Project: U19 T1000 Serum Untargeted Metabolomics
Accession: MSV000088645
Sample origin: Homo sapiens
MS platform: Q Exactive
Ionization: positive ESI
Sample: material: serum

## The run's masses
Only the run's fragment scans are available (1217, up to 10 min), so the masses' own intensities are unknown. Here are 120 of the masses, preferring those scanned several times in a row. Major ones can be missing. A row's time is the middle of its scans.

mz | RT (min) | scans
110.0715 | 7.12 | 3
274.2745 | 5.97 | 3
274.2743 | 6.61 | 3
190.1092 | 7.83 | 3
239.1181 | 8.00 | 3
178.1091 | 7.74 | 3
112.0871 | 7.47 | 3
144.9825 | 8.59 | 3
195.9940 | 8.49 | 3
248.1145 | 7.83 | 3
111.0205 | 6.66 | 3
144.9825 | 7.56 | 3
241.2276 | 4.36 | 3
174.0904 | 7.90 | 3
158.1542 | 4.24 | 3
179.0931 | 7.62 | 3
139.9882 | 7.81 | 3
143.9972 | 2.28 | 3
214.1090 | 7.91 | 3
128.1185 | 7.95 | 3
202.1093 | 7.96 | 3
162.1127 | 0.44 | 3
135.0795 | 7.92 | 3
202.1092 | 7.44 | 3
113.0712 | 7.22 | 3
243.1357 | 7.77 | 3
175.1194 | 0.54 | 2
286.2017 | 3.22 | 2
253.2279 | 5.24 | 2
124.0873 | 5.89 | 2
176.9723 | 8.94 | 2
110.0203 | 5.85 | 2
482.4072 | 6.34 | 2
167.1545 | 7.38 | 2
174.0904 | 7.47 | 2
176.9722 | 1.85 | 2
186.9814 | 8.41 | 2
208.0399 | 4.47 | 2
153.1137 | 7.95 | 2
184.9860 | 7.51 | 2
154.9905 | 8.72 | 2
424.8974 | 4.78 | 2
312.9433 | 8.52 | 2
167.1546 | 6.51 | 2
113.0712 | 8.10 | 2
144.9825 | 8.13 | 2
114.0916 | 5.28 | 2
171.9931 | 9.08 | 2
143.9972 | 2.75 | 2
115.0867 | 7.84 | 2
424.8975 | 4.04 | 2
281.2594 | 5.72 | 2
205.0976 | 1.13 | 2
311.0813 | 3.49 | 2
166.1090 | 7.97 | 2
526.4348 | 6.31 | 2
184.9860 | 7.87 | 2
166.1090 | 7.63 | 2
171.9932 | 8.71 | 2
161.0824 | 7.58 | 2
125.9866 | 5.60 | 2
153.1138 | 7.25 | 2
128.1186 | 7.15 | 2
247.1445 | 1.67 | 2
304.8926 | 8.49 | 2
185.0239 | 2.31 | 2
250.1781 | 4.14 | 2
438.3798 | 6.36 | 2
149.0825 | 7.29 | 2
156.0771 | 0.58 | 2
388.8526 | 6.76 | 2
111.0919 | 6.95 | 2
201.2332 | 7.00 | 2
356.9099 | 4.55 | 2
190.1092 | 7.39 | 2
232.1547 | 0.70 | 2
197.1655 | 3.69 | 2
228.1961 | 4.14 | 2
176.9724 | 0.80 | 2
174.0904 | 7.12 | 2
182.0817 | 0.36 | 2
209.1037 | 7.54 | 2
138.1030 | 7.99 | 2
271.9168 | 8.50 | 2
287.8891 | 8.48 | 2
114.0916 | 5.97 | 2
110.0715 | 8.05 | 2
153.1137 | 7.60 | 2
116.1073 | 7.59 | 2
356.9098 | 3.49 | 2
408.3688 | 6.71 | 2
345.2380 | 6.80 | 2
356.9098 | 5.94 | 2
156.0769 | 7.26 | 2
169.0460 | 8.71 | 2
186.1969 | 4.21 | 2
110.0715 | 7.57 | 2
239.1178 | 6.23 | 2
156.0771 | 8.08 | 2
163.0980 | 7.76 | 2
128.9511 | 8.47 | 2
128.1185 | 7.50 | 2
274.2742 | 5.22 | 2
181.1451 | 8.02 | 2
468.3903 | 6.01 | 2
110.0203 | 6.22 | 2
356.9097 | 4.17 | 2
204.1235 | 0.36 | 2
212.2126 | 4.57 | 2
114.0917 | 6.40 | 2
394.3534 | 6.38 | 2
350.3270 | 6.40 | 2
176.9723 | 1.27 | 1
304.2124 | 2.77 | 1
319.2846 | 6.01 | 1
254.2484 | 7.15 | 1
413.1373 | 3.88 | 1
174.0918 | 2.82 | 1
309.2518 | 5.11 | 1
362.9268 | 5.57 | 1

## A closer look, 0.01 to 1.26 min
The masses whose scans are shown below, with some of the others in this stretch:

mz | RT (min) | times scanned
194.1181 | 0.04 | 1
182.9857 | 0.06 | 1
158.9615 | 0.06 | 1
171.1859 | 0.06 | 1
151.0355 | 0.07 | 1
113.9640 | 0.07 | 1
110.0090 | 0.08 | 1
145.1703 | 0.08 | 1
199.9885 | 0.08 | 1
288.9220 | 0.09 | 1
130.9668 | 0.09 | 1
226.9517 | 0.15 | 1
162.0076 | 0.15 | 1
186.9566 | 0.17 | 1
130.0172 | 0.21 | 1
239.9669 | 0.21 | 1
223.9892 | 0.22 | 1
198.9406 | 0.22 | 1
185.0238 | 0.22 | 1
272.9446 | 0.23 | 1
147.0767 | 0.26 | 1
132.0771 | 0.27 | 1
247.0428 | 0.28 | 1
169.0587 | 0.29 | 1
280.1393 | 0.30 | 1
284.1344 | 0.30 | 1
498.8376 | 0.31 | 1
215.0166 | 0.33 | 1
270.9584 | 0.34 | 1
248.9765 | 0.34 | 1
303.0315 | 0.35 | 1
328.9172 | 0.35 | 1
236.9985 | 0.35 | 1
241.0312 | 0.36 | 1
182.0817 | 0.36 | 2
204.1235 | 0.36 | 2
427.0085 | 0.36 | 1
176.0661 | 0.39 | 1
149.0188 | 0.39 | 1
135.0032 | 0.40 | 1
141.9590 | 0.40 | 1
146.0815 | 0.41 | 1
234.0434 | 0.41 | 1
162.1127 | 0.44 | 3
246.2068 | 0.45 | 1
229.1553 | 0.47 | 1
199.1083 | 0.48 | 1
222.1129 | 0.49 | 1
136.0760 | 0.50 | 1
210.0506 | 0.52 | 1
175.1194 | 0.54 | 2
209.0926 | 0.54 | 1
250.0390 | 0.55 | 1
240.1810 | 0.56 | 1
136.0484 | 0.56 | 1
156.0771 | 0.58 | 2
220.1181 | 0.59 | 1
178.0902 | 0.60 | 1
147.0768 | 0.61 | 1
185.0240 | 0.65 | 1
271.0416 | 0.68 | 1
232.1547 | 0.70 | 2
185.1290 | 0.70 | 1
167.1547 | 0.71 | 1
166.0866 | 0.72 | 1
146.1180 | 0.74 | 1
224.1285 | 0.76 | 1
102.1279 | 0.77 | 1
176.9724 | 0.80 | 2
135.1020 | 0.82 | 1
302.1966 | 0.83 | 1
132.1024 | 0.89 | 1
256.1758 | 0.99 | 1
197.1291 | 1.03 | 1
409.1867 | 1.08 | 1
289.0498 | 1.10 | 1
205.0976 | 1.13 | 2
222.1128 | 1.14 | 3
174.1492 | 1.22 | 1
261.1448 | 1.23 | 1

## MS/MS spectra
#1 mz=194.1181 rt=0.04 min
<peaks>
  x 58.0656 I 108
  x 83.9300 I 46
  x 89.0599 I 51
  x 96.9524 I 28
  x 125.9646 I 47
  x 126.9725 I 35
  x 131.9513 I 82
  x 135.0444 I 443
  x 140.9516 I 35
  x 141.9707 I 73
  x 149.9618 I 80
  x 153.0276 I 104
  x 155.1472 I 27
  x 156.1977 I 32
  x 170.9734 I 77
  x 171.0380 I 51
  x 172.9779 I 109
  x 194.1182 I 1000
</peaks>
Ion formula probably C11H16NO2+.

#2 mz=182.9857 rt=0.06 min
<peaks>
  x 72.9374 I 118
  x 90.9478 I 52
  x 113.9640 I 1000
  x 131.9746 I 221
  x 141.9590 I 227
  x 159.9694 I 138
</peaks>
Reads as inorganic or metal-containing ion.

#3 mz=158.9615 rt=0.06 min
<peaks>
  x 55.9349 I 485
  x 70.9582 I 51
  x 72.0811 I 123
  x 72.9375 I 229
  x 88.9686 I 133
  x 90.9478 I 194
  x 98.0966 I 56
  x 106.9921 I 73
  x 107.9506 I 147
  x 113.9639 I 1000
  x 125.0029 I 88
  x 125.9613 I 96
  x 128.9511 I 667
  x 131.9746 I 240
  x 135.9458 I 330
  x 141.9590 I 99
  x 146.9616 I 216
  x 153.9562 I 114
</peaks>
Reads as salt cluster ion.

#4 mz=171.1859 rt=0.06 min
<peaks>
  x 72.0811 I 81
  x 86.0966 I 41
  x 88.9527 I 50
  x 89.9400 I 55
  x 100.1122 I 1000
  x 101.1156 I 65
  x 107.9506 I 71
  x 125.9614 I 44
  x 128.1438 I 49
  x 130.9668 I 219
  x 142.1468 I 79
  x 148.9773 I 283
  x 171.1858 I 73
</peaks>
Ion C10H23N2+, likely [M+H]+ of C10H22N2; structure open. A better scan would help confirm this.
Annotated peaks:
72.0811 C4H10N+
86.0966 C5H12N+
100.1122 C6H14N+
128.1438 C8H18N+
171.1858 C10H23N2+ (precursor)
Ranked candidates for C10H22N2 [M+H]+:
16% N,N,N',N'-tetraethylethene-1,2-diamine, CCN(C=CN(CC)CC)CC
84% something else

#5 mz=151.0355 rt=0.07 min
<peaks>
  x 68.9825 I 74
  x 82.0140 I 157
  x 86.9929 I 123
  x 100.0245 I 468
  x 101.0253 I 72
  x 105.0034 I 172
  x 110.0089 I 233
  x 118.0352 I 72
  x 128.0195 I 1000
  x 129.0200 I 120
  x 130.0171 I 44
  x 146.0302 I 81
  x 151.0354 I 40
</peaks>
Reads as magnesium adduct ion (MgC5H7N2O2+).

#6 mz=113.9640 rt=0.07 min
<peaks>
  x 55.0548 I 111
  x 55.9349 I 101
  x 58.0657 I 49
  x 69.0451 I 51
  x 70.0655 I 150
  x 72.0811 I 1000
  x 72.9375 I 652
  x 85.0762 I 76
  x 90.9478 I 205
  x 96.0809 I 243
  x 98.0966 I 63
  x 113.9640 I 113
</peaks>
Reads as iron adduct ion (FeC2H4NO+). A better scan would help confirm this.

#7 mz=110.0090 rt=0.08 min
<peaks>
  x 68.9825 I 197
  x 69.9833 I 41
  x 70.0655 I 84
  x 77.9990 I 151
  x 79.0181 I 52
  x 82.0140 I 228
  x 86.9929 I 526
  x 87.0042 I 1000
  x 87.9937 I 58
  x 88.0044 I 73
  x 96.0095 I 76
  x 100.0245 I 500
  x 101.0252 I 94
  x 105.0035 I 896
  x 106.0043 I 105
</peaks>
Reads as magnesium adduct ion (MgC3H4NO2+).

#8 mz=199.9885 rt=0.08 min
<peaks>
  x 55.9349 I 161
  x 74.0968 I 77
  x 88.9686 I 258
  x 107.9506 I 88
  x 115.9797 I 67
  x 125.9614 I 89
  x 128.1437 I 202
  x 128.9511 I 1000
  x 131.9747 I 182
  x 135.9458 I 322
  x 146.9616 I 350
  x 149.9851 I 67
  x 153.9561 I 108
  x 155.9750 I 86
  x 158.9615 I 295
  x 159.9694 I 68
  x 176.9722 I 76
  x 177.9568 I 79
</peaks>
Reads as inorganic or metal-containing ion.

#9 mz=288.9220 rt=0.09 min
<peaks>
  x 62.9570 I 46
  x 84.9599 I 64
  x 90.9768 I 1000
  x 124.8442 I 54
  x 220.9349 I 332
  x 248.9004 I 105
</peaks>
Reads as inorganic or metal-containing ion.

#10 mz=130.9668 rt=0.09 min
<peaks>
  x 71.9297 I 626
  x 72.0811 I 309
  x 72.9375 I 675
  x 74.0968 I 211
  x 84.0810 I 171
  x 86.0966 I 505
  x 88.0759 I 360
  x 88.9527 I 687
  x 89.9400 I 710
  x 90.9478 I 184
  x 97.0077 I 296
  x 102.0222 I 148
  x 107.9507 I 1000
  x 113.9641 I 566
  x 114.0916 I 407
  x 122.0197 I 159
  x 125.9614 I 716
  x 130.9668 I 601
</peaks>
Reads as iron adduct ion (FeC2H5NO2+).

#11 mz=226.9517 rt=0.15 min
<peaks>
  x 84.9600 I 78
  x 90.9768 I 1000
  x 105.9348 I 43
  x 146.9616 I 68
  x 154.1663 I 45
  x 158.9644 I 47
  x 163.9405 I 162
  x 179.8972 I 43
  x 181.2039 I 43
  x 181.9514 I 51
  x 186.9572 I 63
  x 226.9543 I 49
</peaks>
Reads as salt cluster ion.

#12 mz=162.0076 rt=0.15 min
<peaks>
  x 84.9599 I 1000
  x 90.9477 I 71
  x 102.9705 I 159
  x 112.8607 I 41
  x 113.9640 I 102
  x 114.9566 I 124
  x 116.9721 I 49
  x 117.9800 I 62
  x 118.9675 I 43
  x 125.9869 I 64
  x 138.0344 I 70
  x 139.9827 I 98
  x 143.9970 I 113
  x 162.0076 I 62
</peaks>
Reads as inorganic or metal-containing ion.

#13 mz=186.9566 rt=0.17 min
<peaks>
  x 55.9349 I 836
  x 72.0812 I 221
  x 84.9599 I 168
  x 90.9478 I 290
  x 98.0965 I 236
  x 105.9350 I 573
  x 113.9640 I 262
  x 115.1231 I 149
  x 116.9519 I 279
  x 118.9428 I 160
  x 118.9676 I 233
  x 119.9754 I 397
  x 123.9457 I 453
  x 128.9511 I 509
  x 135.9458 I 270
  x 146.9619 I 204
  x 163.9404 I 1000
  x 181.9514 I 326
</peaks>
Reads as inorganic or metal-containing ion.

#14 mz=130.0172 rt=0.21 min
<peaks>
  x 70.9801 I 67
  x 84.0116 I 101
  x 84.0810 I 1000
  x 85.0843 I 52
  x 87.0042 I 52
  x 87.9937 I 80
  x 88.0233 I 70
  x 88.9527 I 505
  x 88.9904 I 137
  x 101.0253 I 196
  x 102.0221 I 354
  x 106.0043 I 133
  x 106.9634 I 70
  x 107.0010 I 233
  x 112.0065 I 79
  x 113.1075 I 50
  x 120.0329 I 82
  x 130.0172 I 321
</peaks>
Losses from the precursor: CO to 102.0221, CH2O2 to 84.0116.

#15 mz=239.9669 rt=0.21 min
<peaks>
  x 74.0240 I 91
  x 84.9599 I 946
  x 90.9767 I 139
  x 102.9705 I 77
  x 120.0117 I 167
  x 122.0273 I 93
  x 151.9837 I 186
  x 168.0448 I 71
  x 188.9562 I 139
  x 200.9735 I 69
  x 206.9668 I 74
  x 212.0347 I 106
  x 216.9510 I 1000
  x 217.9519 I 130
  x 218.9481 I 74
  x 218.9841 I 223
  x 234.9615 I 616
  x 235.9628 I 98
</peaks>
Reads as inorganic or metal-containing ion.

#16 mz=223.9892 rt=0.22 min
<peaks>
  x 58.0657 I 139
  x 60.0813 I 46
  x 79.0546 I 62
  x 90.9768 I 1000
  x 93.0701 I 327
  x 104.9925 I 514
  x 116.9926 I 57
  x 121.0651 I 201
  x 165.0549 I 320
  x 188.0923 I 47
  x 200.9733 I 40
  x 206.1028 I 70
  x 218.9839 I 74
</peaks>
No annotation.

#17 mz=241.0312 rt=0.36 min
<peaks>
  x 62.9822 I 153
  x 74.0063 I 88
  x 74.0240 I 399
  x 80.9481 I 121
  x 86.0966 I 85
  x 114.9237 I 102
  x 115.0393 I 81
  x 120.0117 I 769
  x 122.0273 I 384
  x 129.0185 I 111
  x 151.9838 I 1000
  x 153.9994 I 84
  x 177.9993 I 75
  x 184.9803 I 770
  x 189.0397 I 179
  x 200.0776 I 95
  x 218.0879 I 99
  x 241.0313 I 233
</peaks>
Best structure, with high confidence: Cystine, NC(CSSCC(N)C(=O)O)C(=O)O (C6H12N2O4S2, [M+H]+). Likely class: Carboxylic acids and derivatives.
Annotated peaks:
74.0063 C2H4NS+
74.0240 C2H4NO2+
86.0966 C5H12N+
115.0393 C5H7O3+
120.0117 C3H6NO2S+
122.0273 C3H8NO2S+
129.0185 C5H5O4+
151.9838 C3H6NO2S2+
153.9994 C3H8NO2S2+
177.9993 C5H8NO2S2+
241.0313 C6H13N2O4S2+ (precursor)
Ranked candidates for C6H12N2O4S2 [M+H]+:
92% Cystine, NC(CSSCC(N)C(=O)O)C(=O)O
8% something else

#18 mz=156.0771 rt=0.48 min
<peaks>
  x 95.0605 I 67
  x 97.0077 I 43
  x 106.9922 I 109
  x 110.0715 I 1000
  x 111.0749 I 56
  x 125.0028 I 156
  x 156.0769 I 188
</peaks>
Best structure, with high confidence: histidine, NC(Cc1c[nH]cn1)C(=O)O (C6H9N3O2, [M+H]+). Likely class: Carboxylic acids and derivatives.
Annotated peaks:
95.0605 C5H7N2+
110.0715 C5H8N3+ histidine immonium
156.0769 C6H10N3O2+ (precursor)
Ranked candidates for C6H9N3O2 [M+H]+:
94% histidine, NC(Cc1c[nH]cn1)C(=O)O
6% something else

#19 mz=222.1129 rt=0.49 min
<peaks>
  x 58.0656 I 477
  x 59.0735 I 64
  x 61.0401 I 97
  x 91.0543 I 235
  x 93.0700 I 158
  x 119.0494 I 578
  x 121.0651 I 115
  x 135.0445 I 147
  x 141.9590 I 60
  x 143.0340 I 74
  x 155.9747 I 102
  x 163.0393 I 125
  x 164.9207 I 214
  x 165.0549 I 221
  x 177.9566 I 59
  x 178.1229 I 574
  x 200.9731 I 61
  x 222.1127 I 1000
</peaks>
Ion formula C12H16NO3+; adduct and structure open.
Annotated peaks:
58.0656 C3H8N+
91.0543 C7H7+
93.0700 C7H9+
119.0494 C8H7O+
121.0651 C8H9O+
135.0445 C8H7O2+
163.0393 C9H7O3+
165.0549 C9H9O3+
178.1229 C11H16NO+
222.1127 C12H16NO3+ (precursor)

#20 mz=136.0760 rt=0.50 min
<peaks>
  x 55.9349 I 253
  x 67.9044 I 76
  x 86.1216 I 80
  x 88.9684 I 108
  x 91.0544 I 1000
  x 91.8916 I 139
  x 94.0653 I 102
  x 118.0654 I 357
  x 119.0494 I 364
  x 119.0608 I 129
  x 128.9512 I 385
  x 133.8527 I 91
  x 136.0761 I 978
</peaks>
Ion formula C8H10NO+; adduct and structure open. Possibly formed in the source.
Annotated peaks:
91.0544 C7H7+
94.0653 C6H8N+
118.0654 C8H8N+
119.0494 C8H7O+
136.0761 C8H10NO+ (precursor)

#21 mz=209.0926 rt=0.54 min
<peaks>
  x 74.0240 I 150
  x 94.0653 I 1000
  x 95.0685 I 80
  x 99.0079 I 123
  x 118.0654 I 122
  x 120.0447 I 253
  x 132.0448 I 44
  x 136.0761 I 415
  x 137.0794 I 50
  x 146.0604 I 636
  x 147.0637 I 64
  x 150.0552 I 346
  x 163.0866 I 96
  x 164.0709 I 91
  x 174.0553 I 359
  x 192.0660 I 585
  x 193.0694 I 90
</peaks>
Putatively Kynurenine (C10H12N2O3, [M+H]+): Nc1ccccc1C(=O)CC(N)C(=O)O.
Annotated peaks:
74.0240 C2H4NO2+
94.0653 C6H8N+
99.0079 C4H3O3+
118.0654 C8H8N+
120.0447 C7H6NO+
132.0448 C8H6NO+
136.0761 C8H10NO+
146.0604 C9H8NO+
150.0552 C8H8NO2+
163.0866 C9H11N2O+
164.0709 C9H10NO2+
174.0553 C10H8NO2+
192.0660 C10H10NO3+

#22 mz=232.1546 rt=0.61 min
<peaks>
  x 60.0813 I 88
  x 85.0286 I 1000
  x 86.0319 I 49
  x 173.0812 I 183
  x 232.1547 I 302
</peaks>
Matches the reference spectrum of CAR 4:0: C11H21NO4, ion [M+H]+. The spectrum gives chain length, not branching or attachment site. Compound class: acylcarnitine.
Annotated peaks:
60.0813 C3H10N+
85.0286 C4H5O2+
173.0812 C8H13O4+
232.1547 C11H22NO4+ (precursor)

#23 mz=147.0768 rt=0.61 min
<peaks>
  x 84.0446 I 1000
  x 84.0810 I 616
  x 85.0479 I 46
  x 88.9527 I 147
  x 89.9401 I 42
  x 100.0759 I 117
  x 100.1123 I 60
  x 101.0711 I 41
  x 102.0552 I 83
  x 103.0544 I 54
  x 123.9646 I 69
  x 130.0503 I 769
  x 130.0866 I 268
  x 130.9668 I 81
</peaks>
Best structure, with high confidence: Glutamine, NC(=O)CCC(N)C(=O)O (C5H10N2O3, [M+H]+).
Annotated peaks:
84.0446 C4H6NO+
101.0711 C4H9N2O+
102.0552 C4H8NO2+
130.0503 C5H8NO3+
Ranked candidates for C5H10N2O3 [M+H]+:
95% Glutamine, NC(=O)CCC(N)C(=O)O
5% something else

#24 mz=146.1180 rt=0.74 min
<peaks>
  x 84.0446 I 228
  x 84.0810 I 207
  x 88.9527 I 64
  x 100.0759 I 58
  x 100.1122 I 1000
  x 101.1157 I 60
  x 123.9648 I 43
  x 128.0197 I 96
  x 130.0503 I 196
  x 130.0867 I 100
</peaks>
Ion formula C7H16NO2+; adduct and structure open. Likely class: Carboxylic acids and derivatives.
Annotated peaks:
84.0446 C4H6NO+
84.0810 C5H10N+
100.0759 C5H10NO+
100.1122 C6H14N+
130.0867 C6H12NO2+

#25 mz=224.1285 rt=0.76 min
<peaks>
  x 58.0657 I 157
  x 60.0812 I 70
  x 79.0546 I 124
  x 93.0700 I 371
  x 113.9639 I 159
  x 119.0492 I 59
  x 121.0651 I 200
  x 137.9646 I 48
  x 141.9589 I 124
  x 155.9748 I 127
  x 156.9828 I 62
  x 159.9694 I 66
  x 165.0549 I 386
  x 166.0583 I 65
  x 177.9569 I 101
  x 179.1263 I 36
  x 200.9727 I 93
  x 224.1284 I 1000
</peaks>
Ion formula C12H18NO3+; adduct and structure open.
Annotated peaks:
58.0657 C3H8N+
60.0812 C3H10N+
79.0546 C6H7+
93.0700 C7H9+
119.0492 C8H7O+
121.0651 C8H9O+
165.0549 C9H9O3+
224.1284 C12H18NO3+ (precursor)

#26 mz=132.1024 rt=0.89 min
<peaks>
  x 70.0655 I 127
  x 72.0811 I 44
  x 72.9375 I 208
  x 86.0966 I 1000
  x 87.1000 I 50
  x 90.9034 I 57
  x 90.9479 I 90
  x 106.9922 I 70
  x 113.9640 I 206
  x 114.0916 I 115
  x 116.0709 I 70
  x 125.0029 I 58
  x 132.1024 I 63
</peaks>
Ion C6H14NO2+, likely [M+H]+ of C6H13NO2; structure open. Likely class: Carboxylic acids and derivatives.
Annotated peaks:
70.0655 C4H8N+
72.0811 C4H10N+
86.0966 C5H12N+
114.0916 C6H12NO+
116.0709 C5H10NO2+
132.1024 C6H14NO2+ (precursor)
Ranked candidates for C6H13NO2 [M+H]+:
29% Leucine, CC(C)CC(N)C(=O)O
12% Isoleucine, CCC(C)C(N)C(=O)O
5% Norleucine, CCCCC(N)C(=O)O
54% something else

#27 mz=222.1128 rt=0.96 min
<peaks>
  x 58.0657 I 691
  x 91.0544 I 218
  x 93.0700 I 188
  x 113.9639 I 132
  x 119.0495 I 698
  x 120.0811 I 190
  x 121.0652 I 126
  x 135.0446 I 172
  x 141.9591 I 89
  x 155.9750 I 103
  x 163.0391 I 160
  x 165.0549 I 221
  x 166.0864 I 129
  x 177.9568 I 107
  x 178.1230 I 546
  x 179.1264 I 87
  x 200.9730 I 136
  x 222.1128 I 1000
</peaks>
Ion formula C12H16NO3+; adduct and structure open.
Annotated peaks:
58.0657 C3H8N+
91.0544 C7H7+
93.0700 C7H9+
119.0495 C8H7O+
120.0811 C8H10N+
121.0652 C8H9O+
135.0446 C8H7O2+
163.0391 C9H7O3+
165.0549 C9H9O3+
166.0864 C9H12NO2+
178.1230 C11H16NO+
222.1128 C12H16NO3+ (precursor)

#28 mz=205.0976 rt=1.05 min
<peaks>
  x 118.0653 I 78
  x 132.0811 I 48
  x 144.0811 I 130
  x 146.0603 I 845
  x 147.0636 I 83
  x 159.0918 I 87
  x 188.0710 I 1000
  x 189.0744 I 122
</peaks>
[M+H]+ of Tryptophan (C11H12N2O2); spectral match. NC(Cc1c[nH]c2ccccc12)C(=O)O Could also be O=C(O)CNCc1c[nH]c2ccccc12. Compound class: Organoheterocyclic compounds > Indoles and derivatives.
Annotated peaks:
118.0653 C8H8N+
132.0811 C9H10N+
144.0811 C10H10N+
146.0603 C9H8NO+
159.0918 C10H11N2+
188.0710 C11H10NO2+

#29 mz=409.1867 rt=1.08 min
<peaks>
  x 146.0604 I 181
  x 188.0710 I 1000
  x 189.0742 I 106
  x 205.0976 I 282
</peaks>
Elutes with scan 28, and the two masses fit one molecule, C11H12N2O2, as [M+H]+ there and [2M+H]+ here. That would make the ion C22H25N4O4+.
Annotated peaks:
146.0604 C9H8NO+
188.0710 C11H10NO2+
205.0976 C11H13N2O2+

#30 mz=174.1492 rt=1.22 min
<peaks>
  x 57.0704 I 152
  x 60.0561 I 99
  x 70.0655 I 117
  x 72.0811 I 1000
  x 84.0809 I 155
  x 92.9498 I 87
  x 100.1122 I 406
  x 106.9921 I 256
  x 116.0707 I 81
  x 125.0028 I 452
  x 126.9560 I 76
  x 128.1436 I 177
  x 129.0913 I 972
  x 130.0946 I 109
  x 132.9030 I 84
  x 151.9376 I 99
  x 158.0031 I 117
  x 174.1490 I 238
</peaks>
Ion C9H20NO2+, likely [M+H]+ of C9H19NO2; structure open.
Annotated peaks:
57.0704 C4H9+
70.0655 C4H8N+
72.0811 C4H10N+
84.0809 C5H10N+
100.1122 C6H14N+
116.0707 C5H10NO2+
128.1436 C8H18N+
129.0913 C7H13O2+
174.1490 C9H20NO2+ (precursor)
Ranked candidates for C9H19NO2 [M+H]+:
9% 2-(dimethylamino)ethyl 3-methylbutanoate, CC(C)CC(=O)OCCN(C)C
5% 2-(dimethylamino)ethyl 2-methylbutanoate, CCC(C)C(=O)OCCN(C)C
4% 2-(ethylamino)ethyl 3-methylbutanoate, CCNCCOC(=O)CC(C)C
4% 1-(dimethylamino)ethyl pentanoate, CCCCC(=O)OC(C)N(C)C
78% something else

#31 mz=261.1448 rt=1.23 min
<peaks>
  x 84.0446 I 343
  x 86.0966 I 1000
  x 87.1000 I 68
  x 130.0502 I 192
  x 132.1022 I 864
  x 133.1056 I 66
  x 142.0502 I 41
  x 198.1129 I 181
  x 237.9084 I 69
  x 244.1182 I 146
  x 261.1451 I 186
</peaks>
[M+H]+, C11H20N2O5, CC(C)CC(N=C(O)CCC(N)C(=O)O)C(=O)O, gamma-Glutamylleucine [level 2] Isomers are not excluded. Class: Organic acids and derivatives / Carboxylic acids and derivatives.
Annotated peaks:
84.0446 C4H6NO+
86.0966 C5H12N+
130.0502 C5H8NO3+
132.1022 C6H14NO2+
142.0502 C6H8NO3+
198.1129 C10H16NO3+
244.1182 C11H18NO5+
261.1451 C11H21N2O5+ (precursor)

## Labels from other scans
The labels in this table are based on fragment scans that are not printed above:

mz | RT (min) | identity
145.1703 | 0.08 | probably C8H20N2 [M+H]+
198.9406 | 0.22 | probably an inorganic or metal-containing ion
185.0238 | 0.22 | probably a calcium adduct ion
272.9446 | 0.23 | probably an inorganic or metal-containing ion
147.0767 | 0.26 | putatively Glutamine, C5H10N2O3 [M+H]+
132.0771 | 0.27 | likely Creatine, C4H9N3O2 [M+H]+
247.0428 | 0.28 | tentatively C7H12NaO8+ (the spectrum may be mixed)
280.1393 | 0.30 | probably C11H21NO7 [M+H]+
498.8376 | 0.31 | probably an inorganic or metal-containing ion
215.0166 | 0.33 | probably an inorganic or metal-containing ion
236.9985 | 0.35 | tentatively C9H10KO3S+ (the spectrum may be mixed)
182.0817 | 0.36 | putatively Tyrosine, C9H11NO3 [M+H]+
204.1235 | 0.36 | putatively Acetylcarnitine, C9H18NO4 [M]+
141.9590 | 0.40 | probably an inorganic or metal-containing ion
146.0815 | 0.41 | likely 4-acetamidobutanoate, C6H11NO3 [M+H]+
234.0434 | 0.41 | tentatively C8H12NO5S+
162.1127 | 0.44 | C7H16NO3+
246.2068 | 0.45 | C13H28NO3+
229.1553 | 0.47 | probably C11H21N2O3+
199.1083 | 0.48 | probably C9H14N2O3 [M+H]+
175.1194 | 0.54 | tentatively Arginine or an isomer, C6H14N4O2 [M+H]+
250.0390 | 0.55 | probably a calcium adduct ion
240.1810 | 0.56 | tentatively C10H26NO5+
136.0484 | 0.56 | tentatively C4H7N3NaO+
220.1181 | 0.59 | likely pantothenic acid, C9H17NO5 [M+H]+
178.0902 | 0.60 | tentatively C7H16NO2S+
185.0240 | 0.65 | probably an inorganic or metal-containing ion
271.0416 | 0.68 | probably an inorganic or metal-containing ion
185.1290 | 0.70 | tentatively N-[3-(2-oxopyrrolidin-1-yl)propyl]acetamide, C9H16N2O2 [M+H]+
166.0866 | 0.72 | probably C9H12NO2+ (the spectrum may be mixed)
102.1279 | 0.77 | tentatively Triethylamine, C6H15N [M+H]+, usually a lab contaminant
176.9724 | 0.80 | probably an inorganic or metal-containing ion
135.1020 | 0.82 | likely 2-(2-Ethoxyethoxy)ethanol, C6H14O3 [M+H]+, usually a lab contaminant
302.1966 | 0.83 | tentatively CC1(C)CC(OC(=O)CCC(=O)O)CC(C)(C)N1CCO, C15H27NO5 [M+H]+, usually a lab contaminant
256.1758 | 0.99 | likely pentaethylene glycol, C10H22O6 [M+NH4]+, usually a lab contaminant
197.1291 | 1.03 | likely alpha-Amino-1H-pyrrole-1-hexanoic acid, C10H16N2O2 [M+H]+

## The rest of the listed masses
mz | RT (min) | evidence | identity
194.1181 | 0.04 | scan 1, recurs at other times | tentatively C11H16NO2+ (perhaps background, or a peak's tail)
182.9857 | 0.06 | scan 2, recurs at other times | probably an inorganic or metal-containing ion (perhaps background, or a peak's tail)
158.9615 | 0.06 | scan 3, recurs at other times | probably a salt cluster ion (perhaps background, or a peak's tail)
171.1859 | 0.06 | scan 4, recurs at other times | probably C10H22N2 [M+H]+ (perhaps background, or a peak's tail)
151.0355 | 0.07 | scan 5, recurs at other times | probably a magnesium adduct ion (perhaps background, or a peak's tail)
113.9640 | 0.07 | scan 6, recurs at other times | probably an iron adduct ion (perhaps background, or a peak's tail)
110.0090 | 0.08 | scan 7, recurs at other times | probably a magnesium adduct ion (perhaps background, or a peak's tail)
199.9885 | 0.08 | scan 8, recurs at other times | probably an inorganic or metal-containing ion (perhaps background, or a peak's tail)
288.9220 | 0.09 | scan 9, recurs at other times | probably an inorganic or metal-containing ion (perhaps background, or a peak's tail)
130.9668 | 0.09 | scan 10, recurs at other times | probably an iron adduct ion (perhaps background, or a peak's tail)
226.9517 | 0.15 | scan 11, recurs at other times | probably a salt cluster ion (perhaps background, or a peak's tail)
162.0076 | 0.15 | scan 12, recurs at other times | probably an inorganic or metal-containing ion (perhaps background, or a peak's tail)
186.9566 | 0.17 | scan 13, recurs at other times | probably an inorganic or metal-containing ion (perhaps background, or a peak's tail)
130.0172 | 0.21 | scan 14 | unknown
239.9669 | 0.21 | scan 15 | probably an inorganic or metal-containing ion
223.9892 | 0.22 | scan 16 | unknown
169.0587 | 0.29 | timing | probably [M+Na]+ of the molecule that gives 147.0767 (putatively Glutamine)
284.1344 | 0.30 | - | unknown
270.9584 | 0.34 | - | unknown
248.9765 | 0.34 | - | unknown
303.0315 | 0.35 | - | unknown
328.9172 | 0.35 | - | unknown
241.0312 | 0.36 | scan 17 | Cystine, C6H12N2O4S2 [M+H]+
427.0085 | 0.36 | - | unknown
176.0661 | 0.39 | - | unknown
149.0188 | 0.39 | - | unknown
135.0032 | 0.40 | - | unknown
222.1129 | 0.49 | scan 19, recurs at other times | C12H16NO3+ (perhaps background, or a peak's tail)
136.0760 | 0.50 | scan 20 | C8H10NO+
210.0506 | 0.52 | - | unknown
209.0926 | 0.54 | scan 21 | putatively Kynurenine, C10H12N2O3 [M+H]+
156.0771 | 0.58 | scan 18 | histidine, C6H9N3O2 [M+H]+
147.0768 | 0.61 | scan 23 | Glutamine, C5H10N2O3 [M+H]+
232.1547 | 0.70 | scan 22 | putatively CAR 4:0, C11H21NO4 [M+H]+
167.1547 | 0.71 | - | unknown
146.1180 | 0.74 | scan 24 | C7H16NO2+
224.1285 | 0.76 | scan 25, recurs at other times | C12H18NO3+ (perhaps background, or a peak's tail)
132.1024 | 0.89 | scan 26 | probably C6H13NO2 [M+H]+
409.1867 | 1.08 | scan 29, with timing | probably [2M+H]+ of the molecule that gives 205.0976 (putatively Tryptophan or an isomer)
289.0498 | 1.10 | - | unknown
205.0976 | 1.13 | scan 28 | putatively Tryptophan or an isomer, C11H12N2O2 [M+H]+
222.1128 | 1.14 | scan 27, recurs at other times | C12H16NO3+ (perhaps background, or a peak's tail)
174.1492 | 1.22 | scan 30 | probably C9H19NO2 [M+H]+
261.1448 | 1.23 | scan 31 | putatively gamma-Glutamylleucine or an isomer, C11H20N2O5 [M+H]+

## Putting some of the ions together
- At 0.26 min, 2 masses probably come from one molecule, putatively Glutamine (C5H10N2O3): 147.0767 [M+H]+ and 169.0587 [M+Na]+.
- At 1.13 min, 2 masses probably come from one molecule, putatively Tryptophan or an isomer (C11H12N2O2): 205.0976 [M+H]+ and 409.1867 [2M+H]+.